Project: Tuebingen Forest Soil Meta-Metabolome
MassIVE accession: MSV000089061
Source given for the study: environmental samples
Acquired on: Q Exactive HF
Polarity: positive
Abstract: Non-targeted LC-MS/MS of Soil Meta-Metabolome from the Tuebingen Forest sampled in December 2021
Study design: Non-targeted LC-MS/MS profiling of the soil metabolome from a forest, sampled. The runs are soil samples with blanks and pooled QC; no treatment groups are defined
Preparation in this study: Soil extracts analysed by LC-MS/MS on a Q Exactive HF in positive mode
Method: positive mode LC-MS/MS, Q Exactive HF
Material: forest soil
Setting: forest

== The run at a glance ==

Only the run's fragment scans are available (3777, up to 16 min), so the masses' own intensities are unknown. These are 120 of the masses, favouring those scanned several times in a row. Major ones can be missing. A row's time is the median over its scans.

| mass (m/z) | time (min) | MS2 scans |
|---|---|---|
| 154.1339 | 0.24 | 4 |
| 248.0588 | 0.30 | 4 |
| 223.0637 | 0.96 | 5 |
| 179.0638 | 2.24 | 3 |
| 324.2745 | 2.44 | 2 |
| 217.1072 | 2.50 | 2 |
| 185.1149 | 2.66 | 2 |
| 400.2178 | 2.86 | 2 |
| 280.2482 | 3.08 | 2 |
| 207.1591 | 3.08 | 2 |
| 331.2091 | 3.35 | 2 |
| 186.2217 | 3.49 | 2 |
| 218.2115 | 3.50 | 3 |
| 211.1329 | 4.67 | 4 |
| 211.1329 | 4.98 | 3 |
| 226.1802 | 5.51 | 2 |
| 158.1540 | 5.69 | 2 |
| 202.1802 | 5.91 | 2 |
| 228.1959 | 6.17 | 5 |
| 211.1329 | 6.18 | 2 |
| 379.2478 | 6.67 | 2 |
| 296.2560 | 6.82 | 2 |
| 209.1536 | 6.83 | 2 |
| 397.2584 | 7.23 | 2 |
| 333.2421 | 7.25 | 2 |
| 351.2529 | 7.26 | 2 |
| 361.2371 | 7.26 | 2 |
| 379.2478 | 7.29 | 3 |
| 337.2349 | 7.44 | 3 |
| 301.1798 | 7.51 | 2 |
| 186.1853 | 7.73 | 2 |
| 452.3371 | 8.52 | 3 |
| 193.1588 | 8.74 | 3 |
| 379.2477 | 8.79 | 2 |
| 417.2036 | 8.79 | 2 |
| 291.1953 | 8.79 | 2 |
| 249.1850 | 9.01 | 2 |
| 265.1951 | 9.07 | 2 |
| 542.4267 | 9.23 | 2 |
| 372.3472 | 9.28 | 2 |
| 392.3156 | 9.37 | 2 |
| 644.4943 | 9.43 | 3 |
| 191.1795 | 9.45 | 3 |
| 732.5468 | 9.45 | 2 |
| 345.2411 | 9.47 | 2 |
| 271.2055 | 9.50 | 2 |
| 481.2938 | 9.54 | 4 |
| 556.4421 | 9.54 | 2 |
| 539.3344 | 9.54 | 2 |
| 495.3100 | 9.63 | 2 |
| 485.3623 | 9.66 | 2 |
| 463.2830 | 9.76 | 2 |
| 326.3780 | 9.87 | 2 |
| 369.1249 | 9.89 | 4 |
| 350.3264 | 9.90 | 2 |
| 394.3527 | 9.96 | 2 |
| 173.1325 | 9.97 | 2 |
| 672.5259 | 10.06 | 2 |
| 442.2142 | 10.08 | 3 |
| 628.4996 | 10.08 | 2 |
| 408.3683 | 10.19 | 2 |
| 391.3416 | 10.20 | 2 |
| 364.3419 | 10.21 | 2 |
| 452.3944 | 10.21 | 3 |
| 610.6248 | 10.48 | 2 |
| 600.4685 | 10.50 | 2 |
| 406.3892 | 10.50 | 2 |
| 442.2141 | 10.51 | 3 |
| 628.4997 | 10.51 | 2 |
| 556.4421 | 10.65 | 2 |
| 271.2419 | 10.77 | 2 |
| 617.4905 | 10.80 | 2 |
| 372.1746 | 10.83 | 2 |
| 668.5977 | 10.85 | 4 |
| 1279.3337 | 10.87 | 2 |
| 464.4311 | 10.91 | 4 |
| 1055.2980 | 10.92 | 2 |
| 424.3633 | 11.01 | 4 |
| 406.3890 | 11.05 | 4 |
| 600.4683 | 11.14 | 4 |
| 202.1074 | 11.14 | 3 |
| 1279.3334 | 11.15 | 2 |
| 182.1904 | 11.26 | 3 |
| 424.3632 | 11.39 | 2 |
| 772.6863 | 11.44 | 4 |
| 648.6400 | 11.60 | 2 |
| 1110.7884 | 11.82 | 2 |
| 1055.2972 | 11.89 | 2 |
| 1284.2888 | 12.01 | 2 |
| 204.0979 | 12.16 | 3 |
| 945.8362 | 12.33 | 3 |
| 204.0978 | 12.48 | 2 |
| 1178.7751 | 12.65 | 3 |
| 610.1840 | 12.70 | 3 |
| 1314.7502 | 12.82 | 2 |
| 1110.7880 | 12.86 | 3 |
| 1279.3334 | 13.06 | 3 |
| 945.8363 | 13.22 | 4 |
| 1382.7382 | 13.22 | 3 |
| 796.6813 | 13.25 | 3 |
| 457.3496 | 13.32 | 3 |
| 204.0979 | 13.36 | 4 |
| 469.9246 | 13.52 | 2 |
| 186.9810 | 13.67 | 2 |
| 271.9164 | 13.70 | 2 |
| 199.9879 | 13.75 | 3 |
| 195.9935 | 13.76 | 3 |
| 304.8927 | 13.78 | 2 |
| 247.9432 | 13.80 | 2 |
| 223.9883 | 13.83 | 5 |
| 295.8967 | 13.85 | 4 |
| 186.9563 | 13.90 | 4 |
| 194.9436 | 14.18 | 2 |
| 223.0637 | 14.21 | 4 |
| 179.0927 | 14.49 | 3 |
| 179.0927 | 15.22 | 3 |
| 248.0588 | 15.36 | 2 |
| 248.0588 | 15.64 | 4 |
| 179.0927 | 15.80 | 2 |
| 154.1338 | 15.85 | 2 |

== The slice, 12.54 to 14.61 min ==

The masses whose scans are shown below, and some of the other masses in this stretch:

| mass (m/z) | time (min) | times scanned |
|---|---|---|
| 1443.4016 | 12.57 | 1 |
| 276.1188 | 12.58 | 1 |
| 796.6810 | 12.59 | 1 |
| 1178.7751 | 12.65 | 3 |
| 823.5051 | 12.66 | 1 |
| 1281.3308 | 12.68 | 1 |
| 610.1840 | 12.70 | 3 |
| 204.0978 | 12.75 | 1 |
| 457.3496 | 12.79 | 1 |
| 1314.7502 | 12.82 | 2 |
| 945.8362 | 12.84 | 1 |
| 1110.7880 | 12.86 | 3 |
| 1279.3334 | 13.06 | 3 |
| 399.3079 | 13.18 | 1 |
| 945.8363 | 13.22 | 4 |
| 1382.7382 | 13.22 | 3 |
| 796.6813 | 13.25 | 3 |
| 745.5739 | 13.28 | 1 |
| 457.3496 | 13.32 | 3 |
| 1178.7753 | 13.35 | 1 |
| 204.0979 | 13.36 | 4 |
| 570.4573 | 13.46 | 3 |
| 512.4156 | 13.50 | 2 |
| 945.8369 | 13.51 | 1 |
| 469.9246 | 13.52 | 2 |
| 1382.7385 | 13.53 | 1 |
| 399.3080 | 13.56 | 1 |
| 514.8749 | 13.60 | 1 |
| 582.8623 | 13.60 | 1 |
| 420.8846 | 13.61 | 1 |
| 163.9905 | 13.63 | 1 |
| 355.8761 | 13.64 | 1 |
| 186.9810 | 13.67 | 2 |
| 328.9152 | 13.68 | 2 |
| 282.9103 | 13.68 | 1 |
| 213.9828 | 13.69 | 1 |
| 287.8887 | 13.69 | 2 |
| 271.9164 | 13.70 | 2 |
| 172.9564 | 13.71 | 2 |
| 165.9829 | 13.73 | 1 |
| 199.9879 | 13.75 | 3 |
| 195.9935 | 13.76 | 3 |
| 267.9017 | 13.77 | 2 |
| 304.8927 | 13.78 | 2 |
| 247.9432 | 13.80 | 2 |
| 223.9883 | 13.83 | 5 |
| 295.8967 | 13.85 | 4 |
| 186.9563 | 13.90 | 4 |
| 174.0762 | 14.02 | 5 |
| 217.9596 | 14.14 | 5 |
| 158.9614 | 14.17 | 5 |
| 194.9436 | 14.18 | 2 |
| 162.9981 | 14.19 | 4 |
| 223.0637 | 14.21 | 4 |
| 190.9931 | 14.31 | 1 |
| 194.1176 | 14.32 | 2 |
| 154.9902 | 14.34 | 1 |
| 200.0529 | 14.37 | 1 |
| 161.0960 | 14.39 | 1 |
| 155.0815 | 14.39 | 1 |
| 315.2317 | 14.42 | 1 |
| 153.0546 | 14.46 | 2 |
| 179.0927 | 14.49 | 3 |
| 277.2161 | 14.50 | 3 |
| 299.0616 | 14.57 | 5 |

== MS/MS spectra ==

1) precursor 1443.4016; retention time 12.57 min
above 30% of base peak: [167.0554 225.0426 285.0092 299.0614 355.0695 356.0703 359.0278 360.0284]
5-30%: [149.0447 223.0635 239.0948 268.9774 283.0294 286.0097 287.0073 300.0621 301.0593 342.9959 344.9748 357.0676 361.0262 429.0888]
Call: Likely siloxane background ion.

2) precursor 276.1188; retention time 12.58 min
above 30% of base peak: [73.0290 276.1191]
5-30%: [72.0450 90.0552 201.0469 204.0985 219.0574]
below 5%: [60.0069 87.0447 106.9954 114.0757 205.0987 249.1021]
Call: Composition C10H18N3O6+; not identified further.
Assigned peaks: m/z 276.1191 C10H18N3O6+ precursor | m/z 204.0985 C7H14N3O4+ (loss of C3H4O2) | m/z 90.0552 C3H8NO2+ | m/z 87.0447 C4H7O2+ | m/z 73.0290 C3H5O2+ | m/z 72.0450 C3H6NO+

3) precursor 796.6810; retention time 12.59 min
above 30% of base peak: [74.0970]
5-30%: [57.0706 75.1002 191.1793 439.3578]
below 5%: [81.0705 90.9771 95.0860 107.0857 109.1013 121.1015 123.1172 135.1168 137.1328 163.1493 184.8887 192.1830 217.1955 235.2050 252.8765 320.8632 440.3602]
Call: Best ion formula, uncertain: C51H90NO5+.
Assigned peaks: m/z 439.3578 C30H47O2+ | m/z 191.1793 C14H23+ | m/z 109.1013 C8H13+ | m/z 95.0860 C7H11+ | m/z 57.0706 C4H9+

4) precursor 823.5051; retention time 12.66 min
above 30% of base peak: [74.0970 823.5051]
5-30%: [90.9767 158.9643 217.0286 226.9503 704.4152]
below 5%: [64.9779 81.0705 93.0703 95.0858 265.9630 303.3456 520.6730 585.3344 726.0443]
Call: Small ions: 95.0858 C7H11+, 93.0703 C7H9+, 81.0705 C6H9+, 74.0970 C4H12N+.

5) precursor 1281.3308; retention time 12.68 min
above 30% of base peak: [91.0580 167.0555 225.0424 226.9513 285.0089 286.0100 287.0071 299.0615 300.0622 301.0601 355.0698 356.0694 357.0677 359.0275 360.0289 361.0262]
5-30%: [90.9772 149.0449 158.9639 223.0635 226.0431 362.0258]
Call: Likely siloxane background ion.

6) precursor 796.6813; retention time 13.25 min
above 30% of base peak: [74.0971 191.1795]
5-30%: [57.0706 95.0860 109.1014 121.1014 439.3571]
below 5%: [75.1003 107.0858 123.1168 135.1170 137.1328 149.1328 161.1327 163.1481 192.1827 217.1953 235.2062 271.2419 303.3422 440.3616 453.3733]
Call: Best ion formula, uncertain: C51H90NO5+.
Assigned peaks: m/z 439.3571 C30H47O2+ | m/z 191.1795 C14H23+ | m/z 135.1170 C10H15+ | m/z 121.1014 C9H13+ | m/z 109.1014 C8H13+ | m/z 95.0860 C7H11+ | m/z 57.0706 C4H9+

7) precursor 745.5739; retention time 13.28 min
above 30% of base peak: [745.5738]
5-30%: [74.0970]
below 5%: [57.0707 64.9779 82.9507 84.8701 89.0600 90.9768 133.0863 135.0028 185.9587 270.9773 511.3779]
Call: Best ion formula, uncertain: C47H78NaO5+. This ion alone may not settle the call.

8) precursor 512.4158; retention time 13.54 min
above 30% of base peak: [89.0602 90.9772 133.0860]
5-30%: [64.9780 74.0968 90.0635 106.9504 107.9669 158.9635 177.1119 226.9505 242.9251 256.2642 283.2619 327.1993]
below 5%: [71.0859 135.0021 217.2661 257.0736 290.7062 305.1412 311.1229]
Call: [M+NH4]+ of C26H54O8; a weak lead is Dodecylheptaglycol, CCCCCCCCCCCCOCCOCCOCCOCCOCCOCCOCCO or something close to it. A better scan would help confirm this.
Assigned peaks: m/z 256.2642 C16H34NO+ | m/z 177.1119 C8H17O4+ | m/z 133.0860 C6H13O3+ | m/z 89.0602 C4H9O2+ | m/z 71.0859 C5H11+

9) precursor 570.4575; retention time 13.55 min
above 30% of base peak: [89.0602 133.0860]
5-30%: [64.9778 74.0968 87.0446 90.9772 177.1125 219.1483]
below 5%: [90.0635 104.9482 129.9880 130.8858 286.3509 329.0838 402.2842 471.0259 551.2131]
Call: Best ion formula, uncertain: C29H64NO9+. A better scan would help confirm this.
Assigned peaks: m/z 177.1125 C8H17O4+ | m/z 133.0860 C6H13O3+ | m/z 89.0602 C4H9O2+ | m/z 87.0446 C4H7O2+
Candidates for C29H60O9 [M+NH4]+, with the chance of each: CCCCCCCCCCCCCOCCOCCOCCOCCOCCOCCOCCOCCO 14% | none of these 86%

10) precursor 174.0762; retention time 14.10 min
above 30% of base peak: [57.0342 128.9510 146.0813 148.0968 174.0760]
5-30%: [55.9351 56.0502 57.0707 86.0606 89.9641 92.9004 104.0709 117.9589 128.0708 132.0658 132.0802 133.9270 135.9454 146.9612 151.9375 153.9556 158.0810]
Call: Best ion formula, uncertain: C7H12NO4+.
Assigned peaks: m/z 174.0760 C7H12NO4+ precursor | m/z 146.0813 C6H12NO3+ (loss of CO) | m/z 132.0658 C5H10NO3+ (loss of C2H2O) | m/z 128.0708 C6H10NO2+ (loss of CH2O2) | m/z 104.0709 C4H10NO2+ (loss of C3H2O2) | m/z 86.0606 C4H8NO+ (loss of C3H4O3) | m/z 57.0707 C4H9+ | m/z 57.0342 C3H5O+ | m/z 56.0502 C3H6N+

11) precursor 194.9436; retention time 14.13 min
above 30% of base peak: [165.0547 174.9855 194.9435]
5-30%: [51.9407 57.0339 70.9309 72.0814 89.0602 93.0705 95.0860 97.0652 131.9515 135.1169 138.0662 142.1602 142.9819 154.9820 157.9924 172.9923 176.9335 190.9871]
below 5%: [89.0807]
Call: Neutral losses: H2O to 176.9335.

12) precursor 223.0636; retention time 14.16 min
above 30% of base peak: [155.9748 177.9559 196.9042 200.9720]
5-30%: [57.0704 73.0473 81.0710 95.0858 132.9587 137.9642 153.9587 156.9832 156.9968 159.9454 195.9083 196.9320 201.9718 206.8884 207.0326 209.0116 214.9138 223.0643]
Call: Small ions: 95.0858 C7H11+, 57.0704 C4H9+.

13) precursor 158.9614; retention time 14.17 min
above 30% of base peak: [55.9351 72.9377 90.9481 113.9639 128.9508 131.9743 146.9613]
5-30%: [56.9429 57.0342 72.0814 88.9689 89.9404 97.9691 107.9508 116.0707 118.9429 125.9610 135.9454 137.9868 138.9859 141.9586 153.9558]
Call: Likely salt cluster ion.

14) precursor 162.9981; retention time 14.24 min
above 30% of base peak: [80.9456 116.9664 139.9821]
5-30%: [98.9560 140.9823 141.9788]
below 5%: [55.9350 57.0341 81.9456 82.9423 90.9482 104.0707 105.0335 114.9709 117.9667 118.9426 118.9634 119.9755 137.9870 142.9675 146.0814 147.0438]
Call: Likely inorganic or metal-containing ion.

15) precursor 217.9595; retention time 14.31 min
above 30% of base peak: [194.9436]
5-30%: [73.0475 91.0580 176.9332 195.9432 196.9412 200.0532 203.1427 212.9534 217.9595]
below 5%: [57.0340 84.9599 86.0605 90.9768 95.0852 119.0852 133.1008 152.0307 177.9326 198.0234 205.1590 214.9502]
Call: Likely inorganic or metal-containing ion. A better scan would help confirm this.

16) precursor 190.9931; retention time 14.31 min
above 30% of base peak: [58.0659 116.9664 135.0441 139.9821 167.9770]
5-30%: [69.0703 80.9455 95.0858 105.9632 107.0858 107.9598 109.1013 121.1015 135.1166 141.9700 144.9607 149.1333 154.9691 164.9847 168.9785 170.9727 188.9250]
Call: Likely inorganic or metal-containing ion.

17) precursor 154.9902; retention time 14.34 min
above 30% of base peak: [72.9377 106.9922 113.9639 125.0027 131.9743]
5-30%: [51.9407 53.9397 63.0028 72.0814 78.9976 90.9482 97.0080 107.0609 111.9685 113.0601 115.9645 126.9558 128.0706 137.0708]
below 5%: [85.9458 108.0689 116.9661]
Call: Reads as iron adduct ion (FeC4H7N2O+).

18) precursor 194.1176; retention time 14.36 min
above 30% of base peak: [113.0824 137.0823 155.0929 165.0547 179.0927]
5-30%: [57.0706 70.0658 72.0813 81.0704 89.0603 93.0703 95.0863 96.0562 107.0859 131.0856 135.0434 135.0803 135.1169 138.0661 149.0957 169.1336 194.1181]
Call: Composition C11H16NO2+; not identified further. A better scan would help confirm this.

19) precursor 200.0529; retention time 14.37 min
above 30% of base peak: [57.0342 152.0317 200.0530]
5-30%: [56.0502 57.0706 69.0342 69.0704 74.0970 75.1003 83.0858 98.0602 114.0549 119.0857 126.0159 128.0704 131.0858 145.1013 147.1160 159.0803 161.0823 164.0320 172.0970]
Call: Neutral losses: 2 H2O to 164.0320. Small ions: 114.0549 C5H8NO2+, 98.0602 C5H8NO+.

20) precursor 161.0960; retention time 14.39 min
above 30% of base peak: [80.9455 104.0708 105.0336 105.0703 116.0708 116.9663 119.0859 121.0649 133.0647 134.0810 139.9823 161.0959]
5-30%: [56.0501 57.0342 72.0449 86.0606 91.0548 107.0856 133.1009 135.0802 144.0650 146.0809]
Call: Best ion formula, uncertain: C11H13O+.

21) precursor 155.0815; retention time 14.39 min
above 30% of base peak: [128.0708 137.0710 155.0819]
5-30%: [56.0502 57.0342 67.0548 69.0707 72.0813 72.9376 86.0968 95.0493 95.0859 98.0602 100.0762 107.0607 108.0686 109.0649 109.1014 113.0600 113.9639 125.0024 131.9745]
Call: Likely formula C7H10N2O2 ([M+H]+, ion C7H11N2O2+).
Assigned peaks: m/z 155.0819 C7H11N2O2+ precursor | m/z 137.0710 C7H9N2O+ (loss of H2O) | m/z 128.0708 C6H10NO2+ (loss of HCN) | m/z 113.0600 C6H9O2+ (loss of CH2N2) | m/z 108.0686 C6H8N2+• | m/z 107.0607 C6H7N2+ (loss of CH4O2) | m/z 100.0762 C5H10NO+ (loss of C2HNO) | m/z 98.0602 C5H8NO+ (loss of C2H3NO) | m/z 95.0493 C6H7O+ (loss of CH4N2O) | m/z 72.0813 C4H10N+ (loss of C3HNO2) | m/z 69.0707 C5H9+ (loss of C2H2N2O2) | m/z 67.0548 C5H7+ (loss of C2H4N2O2) | m/z 57.0342 C3H5O+ (loss of C4H6N2O) | m/z 56.0502 C3H6N+ (loss of C4H5NO2)

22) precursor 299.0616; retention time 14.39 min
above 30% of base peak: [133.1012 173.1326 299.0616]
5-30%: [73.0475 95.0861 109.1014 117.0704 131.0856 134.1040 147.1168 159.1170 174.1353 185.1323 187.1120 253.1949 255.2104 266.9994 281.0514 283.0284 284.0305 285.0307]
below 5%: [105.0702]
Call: Neutral losses: H2O to 281.0514. Small ions: 95.0861 C7H11+.

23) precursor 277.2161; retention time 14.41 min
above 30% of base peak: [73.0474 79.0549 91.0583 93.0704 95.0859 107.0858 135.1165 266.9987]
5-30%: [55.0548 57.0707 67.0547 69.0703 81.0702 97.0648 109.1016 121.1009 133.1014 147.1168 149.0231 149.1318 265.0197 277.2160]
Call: Likely siloxane background ion.

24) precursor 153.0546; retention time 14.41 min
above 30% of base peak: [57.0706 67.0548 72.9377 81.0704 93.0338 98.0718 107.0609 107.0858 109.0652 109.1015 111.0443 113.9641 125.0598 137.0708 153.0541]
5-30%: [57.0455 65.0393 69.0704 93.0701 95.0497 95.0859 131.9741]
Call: [M+H]+ of C8H8O3; a weak lead is Vanillin, COc1cc(C=O)ccc1O or something close to it.

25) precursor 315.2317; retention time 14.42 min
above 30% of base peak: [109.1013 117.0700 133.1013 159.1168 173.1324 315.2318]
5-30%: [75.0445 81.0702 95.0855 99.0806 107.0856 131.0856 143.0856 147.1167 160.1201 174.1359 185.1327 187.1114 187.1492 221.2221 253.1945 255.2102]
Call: [M+H]+ of C21H30O2; a weak lead is Methyl dehydroabietate, COC(=O)C1(C)CCCC2(C)c3ccc(C(C)C)cc3CCC12 or something close to it.
Assigned peaks: m/z 315.2318 C21H31O2+ precursor | m/z 187.1492 C14H19+ | m/z 187.1114 C13H15O+ | m/z 185.1327 C14H17+ | m/z 173.1324 C13H17+ | m/z 159.1168 C12H15+ | m/z 147.1167 C11H15+ | m/z 143.0856 C11H11+ | m/z 133.1013 C10H13+ | m/z 131.0856 C10H11+ | m/z 117.0700 C9H9+ | m/z 109.1013 C8H13+ | m/z 107.0856 C8H11+ | m/z 99.0806 C6H11O+ | m/z 95.0855 C7H11+ | m/z 81.0702 C6H9+ | m/z 75.0445 C3H7O2+
Candidates for C21H30O2 [M+H]+, with the chance of each: Methyl dehydroabietate, COC(=O)C1(C)CCCC2(C)c3ccc(C(C)C)cc3CCC12 29% | none of these 71%

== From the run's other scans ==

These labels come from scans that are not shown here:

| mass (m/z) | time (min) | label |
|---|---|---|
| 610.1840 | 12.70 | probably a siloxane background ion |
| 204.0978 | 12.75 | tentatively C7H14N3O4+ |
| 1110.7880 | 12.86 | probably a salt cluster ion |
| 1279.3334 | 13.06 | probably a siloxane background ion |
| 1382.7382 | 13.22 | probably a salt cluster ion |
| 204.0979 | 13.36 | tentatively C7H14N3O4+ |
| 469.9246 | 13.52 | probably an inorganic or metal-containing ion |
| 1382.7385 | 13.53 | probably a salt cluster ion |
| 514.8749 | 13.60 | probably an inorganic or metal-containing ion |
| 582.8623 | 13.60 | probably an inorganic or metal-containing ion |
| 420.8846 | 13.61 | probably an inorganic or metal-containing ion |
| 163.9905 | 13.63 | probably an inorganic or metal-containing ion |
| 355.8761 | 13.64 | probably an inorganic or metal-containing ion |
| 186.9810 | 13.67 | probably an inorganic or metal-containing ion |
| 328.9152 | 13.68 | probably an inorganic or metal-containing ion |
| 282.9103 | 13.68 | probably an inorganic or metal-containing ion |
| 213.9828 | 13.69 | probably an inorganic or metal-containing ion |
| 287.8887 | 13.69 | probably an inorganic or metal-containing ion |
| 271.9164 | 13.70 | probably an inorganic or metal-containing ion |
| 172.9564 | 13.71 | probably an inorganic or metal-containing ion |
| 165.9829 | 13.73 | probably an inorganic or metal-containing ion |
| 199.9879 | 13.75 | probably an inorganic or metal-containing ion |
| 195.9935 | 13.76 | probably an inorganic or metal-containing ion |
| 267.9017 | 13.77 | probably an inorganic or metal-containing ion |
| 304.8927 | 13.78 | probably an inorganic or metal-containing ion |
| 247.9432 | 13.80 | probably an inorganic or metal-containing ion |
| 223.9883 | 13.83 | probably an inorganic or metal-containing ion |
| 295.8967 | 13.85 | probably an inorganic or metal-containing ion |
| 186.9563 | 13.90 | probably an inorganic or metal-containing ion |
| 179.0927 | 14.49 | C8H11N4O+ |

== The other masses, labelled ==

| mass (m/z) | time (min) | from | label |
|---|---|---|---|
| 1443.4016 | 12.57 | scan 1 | probably a siloxane background ion |
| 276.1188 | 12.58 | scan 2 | C10H18N3O6+ |
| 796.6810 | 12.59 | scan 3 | tentatively C51H90NO5+ |
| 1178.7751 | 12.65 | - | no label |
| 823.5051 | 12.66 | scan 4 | no label |
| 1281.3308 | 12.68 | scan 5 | probably a siloxane background ion |
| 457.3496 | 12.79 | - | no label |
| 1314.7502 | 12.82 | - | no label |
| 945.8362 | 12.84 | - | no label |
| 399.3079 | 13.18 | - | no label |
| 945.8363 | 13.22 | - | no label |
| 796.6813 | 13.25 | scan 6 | tentatively C51H90NO5+ |
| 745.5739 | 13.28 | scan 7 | tentatively C47H78NaO5+ |
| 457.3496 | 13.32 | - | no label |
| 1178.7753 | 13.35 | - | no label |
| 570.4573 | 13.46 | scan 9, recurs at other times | tentatively C29H64NO9+ (perhaps background, or a peak's tail) |
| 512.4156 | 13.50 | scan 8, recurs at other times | tentatively Dodecylheptaglycol or an isomer, C26H54O8 [M+NH4]+, usually a lab contaminant (perhaps background, or a peak's tail) |
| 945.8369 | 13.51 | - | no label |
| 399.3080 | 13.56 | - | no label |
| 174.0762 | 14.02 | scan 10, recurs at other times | tentatively C7H12NO4+ (perhaps background, or a peak's tail) |
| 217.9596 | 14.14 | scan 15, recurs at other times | probably an inorganic or metal-containing ion (perhaps background, or a peak's tail) |
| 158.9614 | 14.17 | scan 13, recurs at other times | probably a salt cluster ion (perhaps background, or a peak's tail) |
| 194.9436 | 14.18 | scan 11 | no label |
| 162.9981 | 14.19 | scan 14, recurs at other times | probably an inorganic or metal-containing ion (perhaps background, or a peak's tail) |
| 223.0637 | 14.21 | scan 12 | no label |
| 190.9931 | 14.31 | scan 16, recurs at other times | probably an inorganic or metal-containing ion (perhaps background, or a peak's tail) |
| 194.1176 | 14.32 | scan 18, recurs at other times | probably C11H16NO2+ (perhaps background, or a peak's tail) |
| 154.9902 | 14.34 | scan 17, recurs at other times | probably an iron adduct ion (perhaps background, or a peak's tail) |
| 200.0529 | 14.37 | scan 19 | no label |
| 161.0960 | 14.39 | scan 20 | tentatively C11H13O+ |
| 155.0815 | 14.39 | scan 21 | probably C7H10N2O2 [M+H]+ |
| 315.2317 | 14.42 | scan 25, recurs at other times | tentatively Methyl dehydroabietate or an isomer, C21H30O2 [M+H]+ (perhaps background, or a peak's tail) |
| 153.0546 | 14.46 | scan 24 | tentatively Vanillin or an isomer, C8H8O3 [M+H]+ |
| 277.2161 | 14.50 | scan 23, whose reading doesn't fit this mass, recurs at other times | no label (perhaps background, or a peak's tail) |
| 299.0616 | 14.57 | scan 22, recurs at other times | no label (perhaps background, or a peak's tail) |